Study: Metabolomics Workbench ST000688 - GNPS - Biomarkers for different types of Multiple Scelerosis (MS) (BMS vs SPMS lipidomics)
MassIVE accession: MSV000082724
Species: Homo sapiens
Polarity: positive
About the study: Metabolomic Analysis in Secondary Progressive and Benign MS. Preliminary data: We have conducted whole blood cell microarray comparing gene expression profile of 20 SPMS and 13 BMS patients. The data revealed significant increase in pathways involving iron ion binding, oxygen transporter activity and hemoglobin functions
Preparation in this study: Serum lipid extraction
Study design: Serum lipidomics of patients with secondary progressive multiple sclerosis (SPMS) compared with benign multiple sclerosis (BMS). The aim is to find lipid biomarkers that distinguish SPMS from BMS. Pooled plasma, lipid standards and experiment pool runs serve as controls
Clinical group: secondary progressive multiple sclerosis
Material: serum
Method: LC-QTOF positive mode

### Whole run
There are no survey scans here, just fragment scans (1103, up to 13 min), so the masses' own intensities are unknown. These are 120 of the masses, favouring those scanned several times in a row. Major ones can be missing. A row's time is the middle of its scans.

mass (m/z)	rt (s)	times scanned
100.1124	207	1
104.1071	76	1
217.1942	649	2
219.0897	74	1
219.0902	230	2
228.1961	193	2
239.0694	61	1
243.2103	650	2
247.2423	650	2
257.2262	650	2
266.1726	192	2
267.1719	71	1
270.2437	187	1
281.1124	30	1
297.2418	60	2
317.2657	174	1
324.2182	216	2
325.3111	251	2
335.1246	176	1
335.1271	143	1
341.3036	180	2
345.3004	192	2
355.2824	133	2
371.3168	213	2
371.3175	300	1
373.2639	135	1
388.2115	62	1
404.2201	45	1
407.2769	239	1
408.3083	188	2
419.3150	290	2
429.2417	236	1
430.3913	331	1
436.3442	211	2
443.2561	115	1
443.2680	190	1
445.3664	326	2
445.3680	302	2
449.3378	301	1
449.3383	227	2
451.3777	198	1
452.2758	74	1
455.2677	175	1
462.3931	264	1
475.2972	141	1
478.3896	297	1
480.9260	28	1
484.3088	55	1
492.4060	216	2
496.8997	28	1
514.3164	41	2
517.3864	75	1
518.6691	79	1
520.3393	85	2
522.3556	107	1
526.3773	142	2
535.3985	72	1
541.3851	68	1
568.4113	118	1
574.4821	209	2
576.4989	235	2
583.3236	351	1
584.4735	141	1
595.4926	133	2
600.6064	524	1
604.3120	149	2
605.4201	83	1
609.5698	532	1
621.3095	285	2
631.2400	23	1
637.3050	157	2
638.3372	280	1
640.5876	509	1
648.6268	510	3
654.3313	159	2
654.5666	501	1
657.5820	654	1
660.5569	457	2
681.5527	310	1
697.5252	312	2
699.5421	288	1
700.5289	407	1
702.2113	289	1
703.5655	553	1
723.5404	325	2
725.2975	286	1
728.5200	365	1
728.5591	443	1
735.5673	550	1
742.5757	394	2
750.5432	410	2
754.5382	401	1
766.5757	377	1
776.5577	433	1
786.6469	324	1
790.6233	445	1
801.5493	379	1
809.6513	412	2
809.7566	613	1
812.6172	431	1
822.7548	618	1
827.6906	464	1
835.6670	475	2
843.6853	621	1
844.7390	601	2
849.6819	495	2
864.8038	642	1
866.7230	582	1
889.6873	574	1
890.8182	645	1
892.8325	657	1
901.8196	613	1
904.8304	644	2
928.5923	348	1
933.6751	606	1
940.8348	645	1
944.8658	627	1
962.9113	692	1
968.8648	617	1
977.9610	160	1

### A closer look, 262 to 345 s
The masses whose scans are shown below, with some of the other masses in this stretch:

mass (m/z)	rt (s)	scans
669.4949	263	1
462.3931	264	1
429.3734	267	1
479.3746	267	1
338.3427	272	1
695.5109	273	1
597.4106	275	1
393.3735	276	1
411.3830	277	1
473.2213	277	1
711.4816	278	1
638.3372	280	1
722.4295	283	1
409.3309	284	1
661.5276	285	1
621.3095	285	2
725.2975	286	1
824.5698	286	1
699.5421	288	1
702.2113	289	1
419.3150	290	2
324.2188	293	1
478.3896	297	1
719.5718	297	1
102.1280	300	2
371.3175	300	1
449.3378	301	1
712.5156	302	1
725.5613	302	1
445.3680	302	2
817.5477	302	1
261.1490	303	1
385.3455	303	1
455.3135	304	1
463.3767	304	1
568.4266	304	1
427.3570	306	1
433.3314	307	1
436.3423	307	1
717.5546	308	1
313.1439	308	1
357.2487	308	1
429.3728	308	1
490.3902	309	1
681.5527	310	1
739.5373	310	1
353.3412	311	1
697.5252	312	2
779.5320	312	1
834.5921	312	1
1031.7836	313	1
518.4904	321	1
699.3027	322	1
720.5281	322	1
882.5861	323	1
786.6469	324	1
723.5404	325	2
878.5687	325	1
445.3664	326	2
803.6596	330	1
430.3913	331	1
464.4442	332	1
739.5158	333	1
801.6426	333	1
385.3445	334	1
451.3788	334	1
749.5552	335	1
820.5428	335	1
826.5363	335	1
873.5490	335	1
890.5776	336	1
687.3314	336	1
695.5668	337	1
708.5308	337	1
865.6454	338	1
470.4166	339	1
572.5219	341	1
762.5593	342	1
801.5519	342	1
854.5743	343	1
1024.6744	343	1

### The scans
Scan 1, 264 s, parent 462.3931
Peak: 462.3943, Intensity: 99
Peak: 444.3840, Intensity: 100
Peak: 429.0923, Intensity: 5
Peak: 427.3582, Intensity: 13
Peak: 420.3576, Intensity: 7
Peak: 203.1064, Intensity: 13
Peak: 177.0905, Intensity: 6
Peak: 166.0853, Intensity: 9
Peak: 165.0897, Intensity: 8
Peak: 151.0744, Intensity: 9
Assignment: Tentative composition C29H52NO3+.
Peaks: m/z 462.3943 C29H52NO3+ (precursor); m/z 444.3840 C29H50NO2+ loss of H2O; m/z 427.3582 C29H47O2+ loss of H2O + NH3; m/z 203.1064 C13H15O2+; m/z 177.0905 C11H13O2+; m/z 166.0853 C9H12NO2+; m/z 165.0897 C10H13O2+; m/z 151.0744 C9H11O2+

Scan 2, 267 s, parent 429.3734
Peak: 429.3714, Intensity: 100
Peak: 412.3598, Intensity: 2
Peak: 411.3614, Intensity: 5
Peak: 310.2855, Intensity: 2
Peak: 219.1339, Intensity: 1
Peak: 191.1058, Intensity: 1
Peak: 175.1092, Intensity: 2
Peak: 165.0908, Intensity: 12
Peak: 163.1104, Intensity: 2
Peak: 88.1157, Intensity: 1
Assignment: The ion is C29H49O2+.
Peaks: m/z 429.3714 C29H49O2+ (precursor); m/z 411.3614 C29H47O+ loss of H2O; m/z 191.1058 C12H15O2+; m/z 165.0908 C10H13O2+; m/z 163.1104 C11H15O+

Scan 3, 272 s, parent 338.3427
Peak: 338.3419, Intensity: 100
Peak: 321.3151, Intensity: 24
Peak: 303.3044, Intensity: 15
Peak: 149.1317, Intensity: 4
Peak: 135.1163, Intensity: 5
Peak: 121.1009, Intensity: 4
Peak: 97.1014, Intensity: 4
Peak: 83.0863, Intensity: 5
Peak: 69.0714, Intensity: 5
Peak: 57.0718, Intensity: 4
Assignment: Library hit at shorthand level: FA 22:1 amide | C22H43NO | [M+H]+.
Peaks: m/z 338.3419 C22H44NO+ (precursor); m/z 321.3151 C22H41O+ loss of NH3; m/z 303.3044 C22H39+ loss of H2O + NH3; m/z 149.1317 C11H17+; m/z 135.1163 C10H15+; m/z 121.1009 C9H13+; m/z 97.1014 C7H13+; m/z 83.0863 C6H11+

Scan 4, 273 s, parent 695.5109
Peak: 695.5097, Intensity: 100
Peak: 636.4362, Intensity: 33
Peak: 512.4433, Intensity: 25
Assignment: Lipid SM 32:2;O2 (C37H73N2O6P, [M+Na]+); chains and positions are not fixed.
Peaks: m/z 695.5097 C37H73N2NaO6P+ (precursor); m/z 636.4362 C34H64NNaO6P+ loss of C3H9N

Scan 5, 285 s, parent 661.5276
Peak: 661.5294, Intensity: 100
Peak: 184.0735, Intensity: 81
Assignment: C36H74N2O6P+; most likely C36H73N2O6P as [M+H]+. No structure assigned. Class: Sphingolipids.
Peaks: m/z 661.5294 C36H74N2O6P+ (precursor); m/z 184.0735 C5H15NO4P+

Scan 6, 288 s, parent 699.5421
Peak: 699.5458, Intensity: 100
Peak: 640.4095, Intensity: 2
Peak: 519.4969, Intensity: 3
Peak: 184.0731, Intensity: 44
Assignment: Fragments are those of a sphingomyelin. Mass fits SM 34:3;O2, C39H75N2O6P, as [M+H]+. Only the total of carbons and double bonds is known.
Peaks: m/z 699.5458 C39H76N2O6P+ (precursor); m/z 184.0731 C5H15NO4P+

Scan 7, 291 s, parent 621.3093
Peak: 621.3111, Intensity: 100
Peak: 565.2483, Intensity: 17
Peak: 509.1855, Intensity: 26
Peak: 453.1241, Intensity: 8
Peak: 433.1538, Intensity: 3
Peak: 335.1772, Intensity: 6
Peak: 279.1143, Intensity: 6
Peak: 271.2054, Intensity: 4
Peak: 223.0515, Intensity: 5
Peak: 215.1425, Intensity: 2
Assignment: C33H51O7P2+; most likely C33H50O7P2 as [M+H]+. No structure assigned.
Peaks: m/z 621.3111 C33H51O7P2+ (precursor); m/z 565.2483 C29H43O7P2+ loss of C4H8; m/z 509.1855 C25H35O7P2+ loss of C8H16; m/z 453.1241 C21H27O7P2+ loss of C12H24; m/z 433.1538 C19H31O7P2+ loss of C14H20; m/z 279.1143 C15H20O3P+; m/z 271.2054 C19H27O+; m/z 223.0515 C11H12O3P+; m/z 215.1425 C15H19O+

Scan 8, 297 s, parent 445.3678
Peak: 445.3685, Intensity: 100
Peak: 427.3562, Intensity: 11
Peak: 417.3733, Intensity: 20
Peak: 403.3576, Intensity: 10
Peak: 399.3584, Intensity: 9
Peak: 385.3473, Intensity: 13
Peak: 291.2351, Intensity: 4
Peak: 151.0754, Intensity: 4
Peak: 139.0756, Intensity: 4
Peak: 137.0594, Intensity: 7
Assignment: The ion is C29H49O3+. This scan alone may not settle the call.
Peaks: m/z 445.3685 C29H49O3+ (precursor); m/z 427.3562 C29H47O2+ loss of H2O; m/z 417.3733 C28H49O2+ loss of CO; m/z 403.3576 C27H47O2+ loss of C2H2O; m/z 385.3473 C27H45O+ loss of C2H4O2; m/z 151.0754 C9H11O2+; m/z 139.0756 C8H11O2+; m/z 137.0594 C8H9O2+

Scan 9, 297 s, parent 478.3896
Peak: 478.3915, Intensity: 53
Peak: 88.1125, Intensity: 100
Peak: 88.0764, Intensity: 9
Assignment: Tentative composition C29H52NO4+.
Peaks: m/z 478.3915 C29H52NO4+ (precursor); m/z 88.1125 C5H14N+; m/z 88.0764 C4H10NO+

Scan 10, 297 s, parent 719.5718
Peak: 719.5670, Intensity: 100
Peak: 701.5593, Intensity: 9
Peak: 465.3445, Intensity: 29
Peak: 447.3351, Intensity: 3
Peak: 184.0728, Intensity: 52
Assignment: C39H80N2O7P+; most likely C39H79N2O7P as [M+H]+. No structure assigned.
Peaks: m/z 719.5670 C39H80N2O7P+ (precursor); m/z 701.5593 C39H78N2O6P+ loss of H2O; m/z 465.3445 C23H50N2O5P+; m/z 447.3351 C23H48N2O4P+; m/z 184.0728 C5H15NO4P+

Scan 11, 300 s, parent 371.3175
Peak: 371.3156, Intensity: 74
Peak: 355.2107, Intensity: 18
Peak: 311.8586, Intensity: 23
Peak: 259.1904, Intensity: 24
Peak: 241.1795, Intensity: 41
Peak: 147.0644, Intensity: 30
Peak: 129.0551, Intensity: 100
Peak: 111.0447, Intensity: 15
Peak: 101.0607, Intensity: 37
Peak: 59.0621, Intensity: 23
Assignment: C22H43O4+; most likely C22H42O4 as [M+H]+. No structure assigned.
Peaks: m/z 371.3156 C22H43O4+ (precursor); m/z 259.1904 C14H27O4+ loss of C8H16; m/z 241.1795 C14H25O3+ loss of C8H18O; m/z 147.0644 C6H11O4+; m/z 129.0551 C6H9O3+; m/z 111.0447 C6H7O2+

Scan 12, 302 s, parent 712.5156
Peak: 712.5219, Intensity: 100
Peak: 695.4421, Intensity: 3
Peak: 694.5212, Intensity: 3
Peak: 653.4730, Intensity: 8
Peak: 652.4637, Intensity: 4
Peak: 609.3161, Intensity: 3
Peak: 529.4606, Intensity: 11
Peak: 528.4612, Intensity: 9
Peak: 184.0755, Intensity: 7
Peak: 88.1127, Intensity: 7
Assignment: By mass alone: 88.1127 C5H14N+. Formula candidates: C43H70NO7+, score 0.41; C36H75NO10P+, score 0.10.

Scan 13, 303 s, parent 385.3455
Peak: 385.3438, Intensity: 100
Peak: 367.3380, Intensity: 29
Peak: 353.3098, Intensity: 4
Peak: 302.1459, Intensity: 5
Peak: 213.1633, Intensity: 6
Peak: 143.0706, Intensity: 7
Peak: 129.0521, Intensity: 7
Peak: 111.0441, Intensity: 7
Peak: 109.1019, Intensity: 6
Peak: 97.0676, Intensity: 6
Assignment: By mass alone: 143.0706 C7H11O3+, 109.1019 C8H13+.

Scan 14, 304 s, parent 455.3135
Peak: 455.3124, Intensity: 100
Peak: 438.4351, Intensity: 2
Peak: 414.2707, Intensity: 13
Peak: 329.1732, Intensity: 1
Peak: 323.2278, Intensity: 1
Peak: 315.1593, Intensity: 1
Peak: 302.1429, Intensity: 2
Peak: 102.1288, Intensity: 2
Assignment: Tentatively CCCCCCCCCCOC(=O)c1ccccc1C(=O)OCCC(C)CC(C)(C)C or a related isomer (C27H44O4, [M+Na]+). Another ion of the same compound would help confirm this.
Peaks: m/z 455.3124 C27H44NaO4+ (precursor); m/z 414.2707 C24H39NaO4+•; m/z 329.1732 C18H26NaO4+ loss of C9H18

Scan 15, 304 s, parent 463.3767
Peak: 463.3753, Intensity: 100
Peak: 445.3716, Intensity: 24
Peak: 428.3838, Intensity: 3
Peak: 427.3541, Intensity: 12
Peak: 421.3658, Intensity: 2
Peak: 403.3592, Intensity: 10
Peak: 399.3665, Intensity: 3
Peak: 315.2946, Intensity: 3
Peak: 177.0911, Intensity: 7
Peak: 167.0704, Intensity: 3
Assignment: The ion is C29H51O4+. This scan alone may not settle the call.

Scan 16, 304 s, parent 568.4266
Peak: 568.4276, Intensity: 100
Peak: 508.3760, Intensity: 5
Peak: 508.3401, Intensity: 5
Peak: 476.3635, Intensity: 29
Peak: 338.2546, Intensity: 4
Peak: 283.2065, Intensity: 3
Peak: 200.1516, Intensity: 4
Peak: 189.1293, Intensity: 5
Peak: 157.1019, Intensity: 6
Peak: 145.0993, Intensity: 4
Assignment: By mass alone: 157.1019 C12H13+.

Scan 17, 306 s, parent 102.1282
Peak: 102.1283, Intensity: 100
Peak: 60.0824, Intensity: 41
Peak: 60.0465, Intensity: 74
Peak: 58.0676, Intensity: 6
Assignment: Tentative composition C6H16N+.

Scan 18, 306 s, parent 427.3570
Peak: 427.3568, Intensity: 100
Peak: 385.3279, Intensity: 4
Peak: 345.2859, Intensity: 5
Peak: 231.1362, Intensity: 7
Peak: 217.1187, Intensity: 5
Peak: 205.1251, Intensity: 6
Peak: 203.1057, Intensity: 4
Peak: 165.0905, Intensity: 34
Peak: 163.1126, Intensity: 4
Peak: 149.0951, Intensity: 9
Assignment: C29H47O2+; most likely C29H46O2 as [M+H]+. No structure assigned.
Peaks: m/z 427.3568 C29H47O2+ (precursor); m/z 231.1362 C15H19O2+ loss of C14H28; m/z 203.1057 C13H15O2+; m/z 165.0905 C10H13O2+; m/z 149.0951 C10H13O+

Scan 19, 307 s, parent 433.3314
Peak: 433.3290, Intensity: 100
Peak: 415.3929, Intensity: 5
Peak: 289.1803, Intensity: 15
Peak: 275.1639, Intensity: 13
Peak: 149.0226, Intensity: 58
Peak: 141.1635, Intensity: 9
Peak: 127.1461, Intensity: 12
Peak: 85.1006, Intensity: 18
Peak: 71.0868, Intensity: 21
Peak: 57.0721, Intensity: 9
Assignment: Elutes with scan 14, and the two masses fit one molecule, C27H44O4, as [M+Na]+ there and [M+H]+ here. The ion is then C27H45O4+.
Peaks: m/z 433.3290 C27H45O4+ (precursor); m/z 289.1803 C18H25O3+ loss of C9H20O; m/z 275.1639 C17H23O3+ loss of C10H22O; m/z 149.0226 C8H5O3+; m/z 141.1635 C10H21+; m/z 85.1006 C6H13+

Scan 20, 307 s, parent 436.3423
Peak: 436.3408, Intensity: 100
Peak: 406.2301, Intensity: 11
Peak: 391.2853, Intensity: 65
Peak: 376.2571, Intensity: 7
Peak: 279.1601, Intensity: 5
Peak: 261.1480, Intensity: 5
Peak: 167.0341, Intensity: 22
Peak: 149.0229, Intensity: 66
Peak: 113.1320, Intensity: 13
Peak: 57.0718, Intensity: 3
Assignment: C26H46NO4+; most likely C26H42O4 as [M+NH4]+. No structure assigned. This scan alone may not settle the call.
Peaks: m/z 436.3408 C26H46NO4+ (precursor); m/z 391.2853 C24H39O4+ loss of C2H7N; m/z 279.1601 C16H23O4+ loss of C10H23N; m/z 167.0341 C8H7O4+; m/z 149.0229 C8H5O3+; m/z 113.1320 C8H17+

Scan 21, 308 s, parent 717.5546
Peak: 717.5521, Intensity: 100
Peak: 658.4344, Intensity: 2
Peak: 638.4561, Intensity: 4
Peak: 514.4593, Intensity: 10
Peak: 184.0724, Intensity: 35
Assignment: Tentative composition C39H78N2O7P+.
Peaks: m/z 717.5521 C39H78N2O7P+ (precursor); m/z 184.0724 C5H15NO4P+

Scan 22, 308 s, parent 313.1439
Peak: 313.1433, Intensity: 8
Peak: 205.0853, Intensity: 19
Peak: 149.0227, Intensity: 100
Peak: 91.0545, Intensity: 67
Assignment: Likely Benzyl butyl phthalate, CCCCOC(=O)c1ccccc1C(=O)OCc1ccccc1 or a close isomer (C19H20O4, [M+H]+). Class: Benzene and substituted derivatives.
Ranked candidates for C19H20O4 [M+H]+: Benzyl butyl phthalate, CCCCOC(=O)c1ccccc1C(=O)OCc1ccccc1 45%; none of these 55%
Peaks: m/z 313.1433 C19H21O4+ (precursor); m/z 205.0853 C12H13O3+ loss of C7H8O; m/z 149.0227 C8H5O3+ loss of C11H16O; m/z 91.0545 C7H7+

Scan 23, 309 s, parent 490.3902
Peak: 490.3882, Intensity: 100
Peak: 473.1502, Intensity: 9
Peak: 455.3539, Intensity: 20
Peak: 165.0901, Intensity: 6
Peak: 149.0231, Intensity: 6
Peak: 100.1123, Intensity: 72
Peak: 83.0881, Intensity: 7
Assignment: Tentative composition C30H52NO4+.
Ranked candidates for C30H48O4 [M+NH4]+: Echinocystic acid, CC1(C)CCC2(C(=O)O)C(O)CC3(C)C(=CCC4C5(C)CCC(O)C(C)(C)C5CCC43C)C2C1 16%; none of these 84%
Peaks: m/z 490.3882 C30H52NO4+ (precursor); m/z 455.3539 C30H47O3+ loss of H2O + NH3; m/z 165.0901 C10H13O2+; m/z 149.0231 C8H5O3+; m/z 100.1123 C6H14N+

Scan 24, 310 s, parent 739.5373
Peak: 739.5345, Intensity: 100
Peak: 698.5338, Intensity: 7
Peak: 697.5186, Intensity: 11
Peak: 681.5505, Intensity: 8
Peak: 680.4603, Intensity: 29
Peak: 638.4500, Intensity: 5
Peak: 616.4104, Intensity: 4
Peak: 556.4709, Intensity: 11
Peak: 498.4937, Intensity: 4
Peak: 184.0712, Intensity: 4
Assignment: Probably SM 34:2;O3, C39H77N2O7P, as [M+Na]+.
Peaks: m/z 739.5345 C39H77N2NaO7P+ (precursor); m/z 680.4603 C36H68NNaO7P+ loss of C3H9N

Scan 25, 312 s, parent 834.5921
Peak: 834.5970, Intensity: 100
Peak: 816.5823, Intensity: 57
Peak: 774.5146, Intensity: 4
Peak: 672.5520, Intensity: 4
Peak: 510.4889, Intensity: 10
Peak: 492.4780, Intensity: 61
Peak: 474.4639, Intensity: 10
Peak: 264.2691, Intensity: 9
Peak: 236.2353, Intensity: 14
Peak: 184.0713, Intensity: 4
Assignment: A weak lead: Hex2Cer 32:1;O2, C44H83NO13, [M+H]+.
Peaks: m/z 834.5970 C44H84NO13+ (precursor); m/z 816.5823 C44H82NO12+ loss of H2O; m/z 510.4889 C32H64NO3+; m/z 492.4780 C32H62NO2+; m/z 474.4639 C32H60NO+; m/z 264.2691 C18H34N+

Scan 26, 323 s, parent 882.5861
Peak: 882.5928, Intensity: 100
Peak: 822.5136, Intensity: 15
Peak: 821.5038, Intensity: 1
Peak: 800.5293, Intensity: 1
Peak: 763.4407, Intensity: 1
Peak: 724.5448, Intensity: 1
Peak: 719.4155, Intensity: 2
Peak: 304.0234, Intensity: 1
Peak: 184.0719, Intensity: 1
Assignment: A weak lead: Hex2Cer 34:2;O2, C46H85NO13, [M+Na]+. Another ion of the same compound would help confirm this.
Peaks: m/z 882.5928 C46H85NNaO13+ (precursor); m/z 184.0719 C10H11NNaO+

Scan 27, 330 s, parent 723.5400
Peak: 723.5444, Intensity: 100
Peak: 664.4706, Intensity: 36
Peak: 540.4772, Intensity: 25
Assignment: A weak lead: SM 34:2;O2, C39H77N2O6P, [M+Na]+.
Peaks: m/z 723.5444 C39H77N2NaO6P+ (precursor); m/z 664.4706 C36H68NNaO6P+ loss of C3H9N

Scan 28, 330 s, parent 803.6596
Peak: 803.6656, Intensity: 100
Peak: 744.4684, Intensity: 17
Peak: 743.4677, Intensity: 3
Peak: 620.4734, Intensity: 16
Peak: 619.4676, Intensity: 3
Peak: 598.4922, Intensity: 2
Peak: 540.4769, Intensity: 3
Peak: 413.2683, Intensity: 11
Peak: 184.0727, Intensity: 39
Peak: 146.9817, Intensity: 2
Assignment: Tentative composition C45H92N2O7P+. This scan alone may not settle the call.
Peaks: m/z 803.6656 C45H92N2O7P+ (precursor); m/z 619.4676 C34H68O7P+ loss of C11H24N2; m/z 598.4922 C35H69NO4P+; m/z 184.0727 C5H15NO4P+

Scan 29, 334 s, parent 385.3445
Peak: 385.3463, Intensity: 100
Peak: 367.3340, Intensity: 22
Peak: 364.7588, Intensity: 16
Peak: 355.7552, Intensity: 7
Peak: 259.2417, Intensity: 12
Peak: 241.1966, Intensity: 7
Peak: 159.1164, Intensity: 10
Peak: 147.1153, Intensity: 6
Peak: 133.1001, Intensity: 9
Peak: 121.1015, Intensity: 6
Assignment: Tentative composition C27H45O+. Class: Steroids and steroid derivatives.
Peaks: m/z 385.3463 C27H45O+ (precursor); m/z 367.3340 C27H43+ loss of H2O; m/z 259.2417 C19H31+ loss of C8H14O; m/z 159.1164 C12H15+; m/z 133.1001 C10H13+; m/z 121.1015 C9H13+

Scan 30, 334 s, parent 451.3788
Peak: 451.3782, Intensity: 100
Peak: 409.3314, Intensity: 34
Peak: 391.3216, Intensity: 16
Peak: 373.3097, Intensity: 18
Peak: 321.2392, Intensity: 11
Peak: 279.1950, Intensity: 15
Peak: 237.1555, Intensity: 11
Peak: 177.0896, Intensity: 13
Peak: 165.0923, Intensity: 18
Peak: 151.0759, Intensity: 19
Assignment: Precursor loses C3H6 to 409.3314.

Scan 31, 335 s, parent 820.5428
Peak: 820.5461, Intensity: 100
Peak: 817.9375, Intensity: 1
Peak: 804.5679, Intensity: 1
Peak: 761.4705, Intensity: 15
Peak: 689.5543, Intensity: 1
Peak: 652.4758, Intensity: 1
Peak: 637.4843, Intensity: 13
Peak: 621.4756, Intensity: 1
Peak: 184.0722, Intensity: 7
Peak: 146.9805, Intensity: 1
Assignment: C44H80NNaO9P+; most likely C44H80NO9P as [M+Na]+. No structure assigned. This scan alone may not settle the call.
Peaks: m/z 820.5461 C44H80NNaO9P+ (precursor); m/z 761.4705 C41H71NaO9P+ loss of C3H9N; m/z 146.9805 C2H5NaO4P+

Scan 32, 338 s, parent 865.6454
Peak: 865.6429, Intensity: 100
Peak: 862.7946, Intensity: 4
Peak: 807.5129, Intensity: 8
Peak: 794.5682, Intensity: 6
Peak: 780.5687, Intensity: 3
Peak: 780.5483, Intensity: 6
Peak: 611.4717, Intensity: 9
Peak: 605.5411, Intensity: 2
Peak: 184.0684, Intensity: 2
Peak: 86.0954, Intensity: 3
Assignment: By mass alone: 86.0954 C5H12N+.

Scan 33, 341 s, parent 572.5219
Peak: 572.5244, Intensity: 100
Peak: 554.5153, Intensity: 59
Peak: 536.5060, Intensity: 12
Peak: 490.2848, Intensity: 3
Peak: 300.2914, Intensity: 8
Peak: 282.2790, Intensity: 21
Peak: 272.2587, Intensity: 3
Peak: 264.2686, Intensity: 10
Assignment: C34H70NO5+; most likely C34H69NO5 as [M+H]+. No structure assigned.
Peaks: m/z 572.5244 C34H70NO5+ (precursor); m/z 554.5153 C34H68NO4+ loss of H2O; m/z 536.5060 C34H66NO3+ loss of 2 H2O; m/z 282.2790 C18H36NO+; m/z 272.2587 C16H34NO2+; m/z 264.2686 C18H34N+

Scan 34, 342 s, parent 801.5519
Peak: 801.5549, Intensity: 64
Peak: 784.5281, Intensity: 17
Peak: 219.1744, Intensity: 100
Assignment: Tentatively Irganox 3114, CC(C)(C)c1cc(Cn2c(=O)n(Cc3cc(C(C)(C)C)c(O)c(C(C)(C)C)c3)c(=O)n(Cc3cc(C(C)(C)C)c(O)c(C(C)(C)C)c3)c2=O)cc(C(C)(C)C)c1O (C48H69N3O6, [M+NH4]+).
Ranked candidates for C48H69N3O6 [M+NH4]+: Irganox 3114, CC(C)(C)c1cc(Cn2c(=O)n(Cc3cc(C(C)(C)C)c(O)c(C(C)(C)C)c3)c(=O)n(Cc3cc(C(C)(C)C)c(O)c(C(C)(C)C)c3)c2=O)cc(C(C)(C)C)c1O 65%; none of these 35%
Peaks: m/z 801.5549 C48H73N4O6+ (precursor); m/z 784.5281 C48H70N3O6+ loss of NH3; m/z 219.1744 C15H23O+

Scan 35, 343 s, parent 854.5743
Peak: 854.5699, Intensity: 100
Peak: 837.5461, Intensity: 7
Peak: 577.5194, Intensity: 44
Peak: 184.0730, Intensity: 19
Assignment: Tentative composition C43H85NO13P+.
Peaks: m/z 854.5699 C43H85NO13P+ (precursor); m/z 837.5461 C43H82O13P+ loss of NH3; m/z 577.5194 C37H69O4+; m/z 184.0730 C5H15NO4P+

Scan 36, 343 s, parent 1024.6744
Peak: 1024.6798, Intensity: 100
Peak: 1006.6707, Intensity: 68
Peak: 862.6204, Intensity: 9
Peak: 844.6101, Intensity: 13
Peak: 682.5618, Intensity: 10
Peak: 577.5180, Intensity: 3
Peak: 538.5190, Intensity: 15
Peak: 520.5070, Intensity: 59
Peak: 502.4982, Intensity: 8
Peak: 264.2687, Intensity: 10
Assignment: C52H98NO18+; most likely C52H97NO18 as [M+H]+. No structure assigned.
Ranked candidates for C52H97NO18 [M+H]+: CCCCCCCCCCCCCC=CC(O)C(COC1OC(CO)C(OC2OC(CO)C(OC3OC(CO)C(O)C(O)C3O)C(O)C2O)C(O)C1O)NC(=O)CCCCCCCCCCCCCCC 27%; iGb3Cer d18:1/16:0, CCCCCCCCCCCCCC=CC(O)C(COC1OC(CO)C(OC2OC(CO)C(O)C(OC3OC(CO)C(O)C(O)C3O)C2O)C(O)C1O)NC(=O)CCCCCCCCCCCCCCC 7%; CCCCCCCCCCCCCC=CC(O)C(COC1OC(COC2OC(COC3OC(CO)C(O)C(O)C3O)C(O)C(O)C2O)C(O)C(O)C1O)NC(=O)CCCCCCCCCCCCCCC 4%; none of these 62%
Peaks: m/z 1024.6798 C52H98NO18+ (precursor); m/z 1006.6707 C52H96NO17+ loss of H2O; m/z 862.6204 C46H88NO13+ loss of C6H10O5; m/z 844.6101 C46H86NO12+ loss of C6H12O6; m/z 682.5618 C40H76NO7+; m/z 577.5180 C37H69O4+; m/z 502.4982 C34H64NO+; m/z 264.2687 C18H34N+

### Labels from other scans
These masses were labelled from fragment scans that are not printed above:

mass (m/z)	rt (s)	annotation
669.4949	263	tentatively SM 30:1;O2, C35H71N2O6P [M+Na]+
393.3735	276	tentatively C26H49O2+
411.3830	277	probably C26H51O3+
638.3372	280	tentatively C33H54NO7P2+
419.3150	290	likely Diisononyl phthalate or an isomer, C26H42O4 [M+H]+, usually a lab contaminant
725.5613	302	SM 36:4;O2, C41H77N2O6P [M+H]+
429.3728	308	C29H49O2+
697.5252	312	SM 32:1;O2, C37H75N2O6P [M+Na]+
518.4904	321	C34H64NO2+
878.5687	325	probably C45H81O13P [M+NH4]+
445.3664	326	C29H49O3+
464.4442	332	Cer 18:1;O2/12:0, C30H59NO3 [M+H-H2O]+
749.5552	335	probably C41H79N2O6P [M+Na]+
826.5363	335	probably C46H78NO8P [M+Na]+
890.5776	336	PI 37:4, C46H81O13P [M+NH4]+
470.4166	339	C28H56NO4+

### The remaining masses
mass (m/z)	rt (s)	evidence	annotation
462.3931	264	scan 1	tentatively C29H52NO3+
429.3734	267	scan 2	C29H49O2+
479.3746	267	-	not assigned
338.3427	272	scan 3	putatively FA 22:1 amide, C22H43NO [M+H]+, usually a lab contaminant
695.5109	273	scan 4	SM 32:2;O2, C37H73N2O6P [M+Na]+
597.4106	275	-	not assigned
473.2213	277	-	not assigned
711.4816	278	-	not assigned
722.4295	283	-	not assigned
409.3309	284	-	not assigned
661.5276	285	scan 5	probably C36H73N2O6P [M+H]+
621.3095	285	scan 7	probably C33H50O7P2 [M+H]+
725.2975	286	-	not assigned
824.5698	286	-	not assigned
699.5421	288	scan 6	SM 34:3;O2, C39H75N2O6P [M+H]+
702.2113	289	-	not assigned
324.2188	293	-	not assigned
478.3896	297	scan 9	tentatively C29H52NO4+
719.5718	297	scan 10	probably C39H79N2O7P [M+H]+
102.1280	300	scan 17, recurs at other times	tentatively C6H16N+ (perhaps background, or a peak's tail)
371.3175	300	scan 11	probably C22H42O4 [M+H]+
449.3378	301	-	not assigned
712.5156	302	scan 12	not assigned
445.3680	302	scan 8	probably C29H49O3+
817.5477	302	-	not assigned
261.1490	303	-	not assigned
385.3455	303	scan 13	not assigned
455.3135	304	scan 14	tentatively CCCCCCCCCCOC(=O)c1ccccc1C(=O)OCCC(C)CC(C)(C)C or an isomer, C27H44O4 [M+Na]+, usually a lab contaminant
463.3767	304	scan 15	probably C29H51O4+
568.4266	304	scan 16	not assigned
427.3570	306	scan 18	probably C29H46O2 [M+H]+
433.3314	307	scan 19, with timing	probably [M+H]+ of the molecule that gives 455.3135 (C27H44O4), usually a lab contaminant
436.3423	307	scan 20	probably C26H42O4 [M+NH4]+
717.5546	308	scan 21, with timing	probably [M+H]+ of the molecule that gives 739.5373 (likely SM 34:2;O3)
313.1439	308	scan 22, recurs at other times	likely Benzyl butyl phthalate or an isomer, C19H20O4 [M+H]+, usually a lab contaminant (perhaps background, or a peak's tail)
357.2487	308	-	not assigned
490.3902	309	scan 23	tentatively C30H52NO4+
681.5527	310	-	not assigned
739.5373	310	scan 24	likely SM 34:2;O3, C39H77N2O7P [M+Na]+
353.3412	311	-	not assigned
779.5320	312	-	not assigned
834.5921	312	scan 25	tentatively Hex2Cer 32:1;O2, C44H83NO13 [M+H]+
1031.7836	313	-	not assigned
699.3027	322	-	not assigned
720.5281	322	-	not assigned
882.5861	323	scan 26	tentatively Hex2Cer 34:2;O2, C46H85NO13 [M+Na]+
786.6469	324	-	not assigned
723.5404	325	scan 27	tentatively SM 34:2;O2, C39H77N2O6P [M+Na]+
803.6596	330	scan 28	tentatively C45H92N2O7P+
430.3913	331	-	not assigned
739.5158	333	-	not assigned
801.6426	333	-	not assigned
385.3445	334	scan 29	tentatively C27H45O+
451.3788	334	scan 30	not assigned
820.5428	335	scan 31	probably C44H80NO9P [M+Na]+
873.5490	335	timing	probably [M+H]+ of the molecule that gives 890.5776 (PI 37:4)
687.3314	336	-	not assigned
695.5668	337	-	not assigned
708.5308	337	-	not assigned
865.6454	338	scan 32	not assigned
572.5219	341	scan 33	probably C34H69NO5 [M+H]+
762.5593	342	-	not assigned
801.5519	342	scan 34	tentatively Irganox 3114, C48H69N3O6 [M+NH4]+, usually a lab contaminant
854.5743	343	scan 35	tentatively C43H85NO13P+
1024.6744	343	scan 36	probably C52H97NO18 [M+H]+

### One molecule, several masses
- At 304 s, 2 masses probably come from one molecule, tentatively CCCCCCCCCCOC(=O)c1ccccc1C(=O)OCCC(C)CC(C)(C)C or an isomer (C27H44O4), usually a lab contaminant: 455.3135 [M+Na]+ and 433.3314 [M+H]+.
- At 310 s, 2 masses probably come from one molecule, likely SM 34:2;O3 (C39H77N2O7P): 739.5373 [M+Na]+ and 717.5546 [M+H]+.
- At 336 s, 2 masses probably come from one molecule, PI 37:4 (C46H81O13P): 890.5776 [M+NH4]+ and 873.5490 [M+H]+.